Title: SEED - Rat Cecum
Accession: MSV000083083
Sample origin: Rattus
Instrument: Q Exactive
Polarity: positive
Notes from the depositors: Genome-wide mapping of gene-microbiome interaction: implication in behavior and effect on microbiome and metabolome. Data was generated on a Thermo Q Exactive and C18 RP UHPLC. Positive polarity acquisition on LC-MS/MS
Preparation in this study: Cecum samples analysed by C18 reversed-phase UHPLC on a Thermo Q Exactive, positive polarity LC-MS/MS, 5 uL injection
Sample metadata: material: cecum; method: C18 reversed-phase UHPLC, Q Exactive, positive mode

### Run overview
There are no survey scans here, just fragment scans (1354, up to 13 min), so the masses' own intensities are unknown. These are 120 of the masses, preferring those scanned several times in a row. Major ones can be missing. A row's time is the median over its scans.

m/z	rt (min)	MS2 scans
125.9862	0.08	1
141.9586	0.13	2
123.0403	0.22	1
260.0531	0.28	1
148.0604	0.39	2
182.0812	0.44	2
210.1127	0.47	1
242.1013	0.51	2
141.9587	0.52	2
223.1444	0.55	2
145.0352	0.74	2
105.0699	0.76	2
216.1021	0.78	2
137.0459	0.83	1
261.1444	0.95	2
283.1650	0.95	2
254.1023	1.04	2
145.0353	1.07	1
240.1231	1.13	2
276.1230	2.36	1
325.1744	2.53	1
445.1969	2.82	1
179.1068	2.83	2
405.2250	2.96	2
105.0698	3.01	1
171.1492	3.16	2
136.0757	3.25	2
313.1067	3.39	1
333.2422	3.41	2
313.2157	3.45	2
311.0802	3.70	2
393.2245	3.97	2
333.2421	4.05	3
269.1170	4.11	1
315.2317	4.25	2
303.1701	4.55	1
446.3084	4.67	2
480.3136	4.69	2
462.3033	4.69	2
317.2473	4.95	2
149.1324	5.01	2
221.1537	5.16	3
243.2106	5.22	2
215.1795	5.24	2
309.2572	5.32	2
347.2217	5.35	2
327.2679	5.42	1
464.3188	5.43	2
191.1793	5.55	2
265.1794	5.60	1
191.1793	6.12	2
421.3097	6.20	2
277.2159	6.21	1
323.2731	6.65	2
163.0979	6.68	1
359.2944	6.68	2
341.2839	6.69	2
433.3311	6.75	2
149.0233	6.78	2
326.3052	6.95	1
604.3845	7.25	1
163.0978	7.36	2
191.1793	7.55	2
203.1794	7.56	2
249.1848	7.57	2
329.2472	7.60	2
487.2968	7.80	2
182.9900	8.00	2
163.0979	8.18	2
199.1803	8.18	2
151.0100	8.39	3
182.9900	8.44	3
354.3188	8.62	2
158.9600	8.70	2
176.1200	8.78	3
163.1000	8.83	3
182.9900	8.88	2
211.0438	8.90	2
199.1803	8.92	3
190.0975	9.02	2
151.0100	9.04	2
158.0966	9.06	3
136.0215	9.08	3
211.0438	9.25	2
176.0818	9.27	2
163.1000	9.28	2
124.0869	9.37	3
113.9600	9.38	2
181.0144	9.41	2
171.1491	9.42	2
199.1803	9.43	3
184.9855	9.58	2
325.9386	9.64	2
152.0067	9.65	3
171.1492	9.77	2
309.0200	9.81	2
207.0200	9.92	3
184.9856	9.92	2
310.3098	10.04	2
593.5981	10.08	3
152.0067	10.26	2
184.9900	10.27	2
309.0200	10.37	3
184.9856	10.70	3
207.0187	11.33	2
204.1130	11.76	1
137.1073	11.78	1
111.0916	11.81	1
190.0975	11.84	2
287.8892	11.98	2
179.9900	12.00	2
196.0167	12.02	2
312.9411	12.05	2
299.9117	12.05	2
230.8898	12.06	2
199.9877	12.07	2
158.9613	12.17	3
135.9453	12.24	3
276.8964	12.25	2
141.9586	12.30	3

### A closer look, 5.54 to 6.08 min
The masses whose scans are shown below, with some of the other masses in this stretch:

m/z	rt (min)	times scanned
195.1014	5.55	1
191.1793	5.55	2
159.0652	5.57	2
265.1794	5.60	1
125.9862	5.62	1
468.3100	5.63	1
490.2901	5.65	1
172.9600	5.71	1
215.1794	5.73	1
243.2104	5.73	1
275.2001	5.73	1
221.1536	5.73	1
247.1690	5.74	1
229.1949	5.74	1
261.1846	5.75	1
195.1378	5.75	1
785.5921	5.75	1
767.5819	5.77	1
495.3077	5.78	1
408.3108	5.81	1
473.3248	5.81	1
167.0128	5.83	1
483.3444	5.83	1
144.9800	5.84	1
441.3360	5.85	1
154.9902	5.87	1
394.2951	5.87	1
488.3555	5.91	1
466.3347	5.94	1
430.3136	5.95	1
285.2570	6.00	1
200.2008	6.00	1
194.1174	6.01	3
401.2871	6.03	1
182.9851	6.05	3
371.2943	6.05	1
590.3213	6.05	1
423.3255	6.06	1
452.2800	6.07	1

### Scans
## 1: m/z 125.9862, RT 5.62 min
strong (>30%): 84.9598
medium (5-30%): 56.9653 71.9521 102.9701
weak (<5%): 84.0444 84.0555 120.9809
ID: Reads as calcium adduct ion (CaC3H4NO2+). (p = 0.65)

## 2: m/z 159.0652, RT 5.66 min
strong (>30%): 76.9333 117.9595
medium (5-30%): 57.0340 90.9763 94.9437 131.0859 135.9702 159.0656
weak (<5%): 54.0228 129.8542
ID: Likely inorganic or metal-containing ion. (p = 0.80)

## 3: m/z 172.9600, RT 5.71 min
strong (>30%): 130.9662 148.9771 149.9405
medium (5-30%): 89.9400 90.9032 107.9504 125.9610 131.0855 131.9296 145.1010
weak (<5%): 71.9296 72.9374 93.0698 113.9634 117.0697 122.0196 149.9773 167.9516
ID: Likely inorganic or metal-containing ion. (p = 0.80)

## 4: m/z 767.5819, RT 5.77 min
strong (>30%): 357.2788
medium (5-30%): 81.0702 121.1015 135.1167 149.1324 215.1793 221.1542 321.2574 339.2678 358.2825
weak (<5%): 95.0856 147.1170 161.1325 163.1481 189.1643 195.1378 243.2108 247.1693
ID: [M+H]+ of C48H78O7; a weak lead is CC(CCC(=O)OC1CCC2(C)C(CCC3C2CC(O)C2(C)C(C(C)CCC(=O)O)CCC32)C1)C1CCC2C3CCC4CC(O)CCC4(C)C3CC(O)C12C or something close to it. (p = 0.51). Class: Steroids and steroid derivatives.
Peak formulas, by exact mass: 357.2788 C24H37O2+ | 339.2678 C24H35O+ | 321.2574 C24H33+ | 247.1693 C16H23O2+ | 243.2108 C18H27+ | 221.1542 C14H21O2+ | 215.1793 C16H23+ | 195.1378 C12H19O2+ | 189.1643 C14H21+ | 163.1481 C12H19+ | 161.1325 C12H17+ | 149.1324 C11H17+ | 147.1170 C11H15+ | 135.1167 C10H15+ | 121.1015 C9H13+ | 95.0856 C7H11+ | 81.0702 C6H9+

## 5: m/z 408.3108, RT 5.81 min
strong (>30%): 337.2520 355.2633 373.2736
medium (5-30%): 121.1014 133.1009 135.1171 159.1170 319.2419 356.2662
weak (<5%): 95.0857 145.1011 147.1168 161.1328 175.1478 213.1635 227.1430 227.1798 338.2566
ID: [M+NH4]+ of C24H38O4; a weak lead is 7alpha-hydroxy-3-oxo-5beta-cholan-24-oate, CC(CCC(=O)O)C1CCC2C3C(O)CC4CC(=O)CCC4(C)C3CCC12C or something close to it. (p = 0.67). Class: Steroids and steroid derivatives.
Peak formulas, by exact mass: 373.2736 C24H37O3+ (loss of H2O + NH3) | 355.2633 C24H35O2+ (loss of 2 H2O + NH3) | 337.2520 C24H33O+ | 319.2419 C24H31+ | 213.1635 C16H21+ | 175.1478 C13H19+ | 161.1328 C12H17+ | 159.1170 C12H15+ | 147.1168 C11H15+ | 145.1011 C11H13+ | 135.1171 C10H15+ | 133.1009 C10H13+ | 121.1014 C9H13+ | 95.0857 C7H11+

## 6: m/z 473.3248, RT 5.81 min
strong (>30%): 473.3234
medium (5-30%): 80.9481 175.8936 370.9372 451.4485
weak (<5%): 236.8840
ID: Best ion formula, uncertain: C29H45O5+. This scan alone may not settle the call.

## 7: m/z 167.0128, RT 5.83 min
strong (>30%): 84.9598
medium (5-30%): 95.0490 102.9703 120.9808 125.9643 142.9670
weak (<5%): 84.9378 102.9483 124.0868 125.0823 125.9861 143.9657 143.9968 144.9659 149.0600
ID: Likely inorganic or metal-containing ion. (p = 0.80)

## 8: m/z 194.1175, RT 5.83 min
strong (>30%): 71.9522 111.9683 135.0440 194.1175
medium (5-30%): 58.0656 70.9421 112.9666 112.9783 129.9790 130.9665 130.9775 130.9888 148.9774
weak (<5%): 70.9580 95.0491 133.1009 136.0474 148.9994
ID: Ion C11H16NO2+, likely [M]+ of C11H16NO2; structure open.

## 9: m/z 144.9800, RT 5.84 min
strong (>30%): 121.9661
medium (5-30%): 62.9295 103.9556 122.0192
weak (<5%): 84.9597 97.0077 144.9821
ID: Likely inorganic or metal-containing ion. (p = 0.80)

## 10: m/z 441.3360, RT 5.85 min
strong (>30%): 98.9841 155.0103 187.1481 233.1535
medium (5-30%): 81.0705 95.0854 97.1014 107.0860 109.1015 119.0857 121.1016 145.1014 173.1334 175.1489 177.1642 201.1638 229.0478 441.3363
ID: Best ion formula, uncertain: C29H45O3+. (p = 0.69).
Peak formulas, by exact mass: 441.3363 C29H45O3+ precursor | 233.1535 C15H21O2+ | 201.1638 C15H21+ | 187.1481 C14H19+ | 177.1642 C13H21+ | 175.1489 C13H19+ | 173.1334 C13H17+ | 145.1014 C11H13+ | 121.1016 C9H13+ | 119.0857 C9H11+ | 109.1015 C8H13+ | 107.0860 C8H11+ | 97.1014 C7H13+ | 95.0854 C7H11+ | 81.0705 C6H9+

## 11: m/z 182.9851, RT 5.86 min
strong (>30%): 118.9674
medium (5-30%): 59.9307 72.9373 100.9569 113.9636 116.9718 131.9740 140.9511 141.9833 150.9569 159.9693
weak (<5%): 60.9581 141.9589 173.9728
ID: Likely inorganic or metal-containing ion. (p = 0.80)

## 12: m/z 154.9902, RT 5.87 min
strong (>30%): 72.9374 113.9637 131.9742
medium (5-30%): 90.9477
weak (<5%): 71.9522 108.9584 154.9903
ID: Likely inorganic or metal-containing ion. (p = 0.80)

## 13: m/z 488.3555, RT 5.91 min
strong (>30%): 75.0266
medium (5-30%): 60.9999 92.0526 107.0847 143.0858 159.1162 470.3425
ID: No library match. Tentative formulas, best first: C30H50NO2S+ 0.68. The first would be C30H49NO2S as [M+H]+. Assuming C30H50NO2S+: peaks explained: 159.1162 C12H15+, 143.0858 C11H11+, 107.0847 C8H11+, 92.0526 C3H10NS+, 75.0266 C3H7S+.

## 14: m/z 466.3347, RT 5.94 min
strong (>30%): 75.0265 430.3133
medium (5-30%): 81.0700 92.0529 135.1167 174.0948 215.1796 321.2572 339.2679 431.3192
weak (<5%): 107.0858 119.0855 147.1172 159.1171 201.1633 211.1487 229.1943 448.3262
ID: [M+H]+ of C27H47NO3S; a weak lead is CSCCNC(=O)CCC(C)C1CCC2C3CCC4CC(O)CCC4(C)C3CC(O)C12C or something close to it. (p = 0.52). Class: Steroids and steroid derivatives.
Peak formulas, by exact mass: 430.3133 C27H44NOS+ (loss of 2 H2O) | 339.2679 C24H35O+ | 321.2572 C24H33+ | 215.1796 C16H23+ | 201.1633 C15H21+ | 174.0948 C8H16NOS+ | 147.1172 C11H15+ | 135.1167 C10H15+ | 119.0855 C9H11+ | 107.0858 C8H11+ | 92.0529 C3H10NS+ | 81.0700 C6H9+ | 75.0265 C3H7S+
Possible structures for C27H47NO3S [M+H]+ (probability): CSCCNC(=O)CCC(C)C1CCC2C3CCC4CC(O)CCC4(C)C3CC(O)C12C: 40% | CSCCNC(=O)CCC(C)C1CCC2C3C(O)CC4CC(O)CCC4(C)C3CCC12C: 19% | none of these: 41%

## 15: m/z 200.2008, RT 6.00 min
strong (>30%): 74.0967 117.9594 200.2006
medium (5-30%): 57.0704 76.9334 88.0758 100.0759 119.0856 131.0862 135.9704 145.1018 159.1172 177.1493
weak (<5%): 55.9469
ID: Ion C12H26NO+, likely [M+H]+ of C12H25NO; structure open.

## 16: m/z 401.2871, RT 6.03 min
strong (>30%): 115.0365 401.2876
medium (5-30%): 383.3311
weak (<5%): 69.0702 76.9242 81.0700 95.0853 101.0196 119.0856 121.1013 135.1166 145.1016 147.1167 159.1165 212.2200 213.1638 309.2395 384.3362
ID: Ion C20H42NaO6+, likely [M+Na]+ of C20H42O6; structure open. (p = 0.82).
Peak formulas, by exact mass: 401.2876 C20H42NaO6+ precursor | 309.2395 C17H34NaO3+ (loss of C3H8O3) | 213.1638 C16H21+ | 145.1016 C11H13+ | 135.1166 C10H15+ | 119.0856 C9H11+ | 115.0365 C3H8NaO3+ | 81.0700 C6H9+

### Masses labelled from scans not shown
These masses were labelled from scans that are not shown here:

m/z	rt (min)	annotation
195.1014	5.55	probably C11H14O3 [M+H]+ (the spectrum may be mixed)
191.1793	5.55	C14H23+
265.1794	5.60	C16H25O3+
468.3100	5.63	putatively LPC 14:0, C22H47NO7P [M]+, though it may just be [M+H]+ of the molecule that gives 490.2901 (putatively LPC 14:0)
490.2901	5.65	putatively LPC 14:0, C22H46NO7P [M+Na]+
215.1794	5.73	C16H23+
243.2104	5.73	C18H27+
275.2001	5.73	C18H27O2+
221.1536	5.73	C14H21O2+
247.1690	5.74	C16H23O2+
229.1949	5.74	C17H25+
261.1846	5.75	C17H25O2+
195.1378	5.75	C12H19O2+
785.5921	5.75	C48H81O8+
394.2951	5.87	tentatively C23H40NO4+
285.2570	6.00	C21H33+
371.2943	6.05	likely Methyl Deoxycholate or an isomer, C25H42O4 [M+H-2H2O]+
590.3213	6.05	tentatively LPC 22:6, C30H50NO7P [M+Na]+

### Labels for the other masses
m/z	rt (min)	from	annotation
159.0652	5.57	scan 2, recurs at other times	probably an inorganic or metal-containing ion (perhaps background, or a peak's tail)
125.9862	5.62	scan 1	probably a calcium adduct ion
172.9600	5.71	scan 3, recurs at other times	probably an inorganic or metal-containing ion (perhaps background, or a peak's tail)
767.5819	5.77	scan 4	tentatively CC(CCC(=O)OC1CCC2(C)C(CCC3C2CC(O)C2(C)C(C(C)CCC(=O)O)CCC32)C1)C1CCC2C3CCC4CC(O)CCC4(C)C3CC(O)C12C or an isomer, C48H78O7 [M+H]+
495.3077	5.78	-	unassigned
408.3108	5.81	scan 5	tentatively 7alpha-hydroxy-3-oxo-5beta-cholan-24-oate or an isomer, C24H38O4 [M+NH4]+
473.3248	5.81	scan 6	tentatively C29H45O5+
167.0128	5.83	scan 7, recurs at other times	probably an inorganic or metal-containing ion (perhaps background, or a peak's tail)
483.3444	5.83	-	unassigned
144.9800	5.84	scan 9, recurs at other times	probably an inorganic or metal-containing ion (perhaps background, or a peak's tail)
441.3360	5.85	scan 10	tentatively C29H45O3+
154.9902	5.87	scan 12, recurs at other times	probably an inorganic or metal-containing ion (perhaps background, or a peak's tail)
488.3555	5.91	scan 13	unassigned
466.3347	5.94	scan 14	tentatively CSCCNC(=O)CCC(C)C1CCC2C3CCC4CC(O)CCC4(C)C3CC(O)C12C or an isomer, C27H47NO3S [M+H]+
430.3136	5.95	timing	probably [M+H-2H2O]+ of the molecule that gives 466.3347 (C27H47NO3S)
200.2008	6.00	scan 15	probably C12H25NO [M+H]+
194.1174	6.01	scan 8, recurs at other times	probably C11H16NO2 [M]+ (perhaps background, or a peak's tail)
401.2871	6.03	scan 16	probably C20H42O6 [M+Na]+
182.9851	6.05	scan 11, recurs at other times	probably an inorganic or metal-containing ion (perhaps background, or a peak's tail)
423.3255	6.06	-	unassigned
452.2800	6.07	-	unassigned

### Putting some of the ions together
- At 5.94 min, 2 masses probably come from one molecule, tentatively CSCCNC(=O)CCC(C)C1CCC2C3CCC4CC(O)CCC4(C)C3CC(O)C12C or an isomer (C27H47NO3S): 466.3347 [M+H]+ and 430.3136 [M+H-2H2O]+.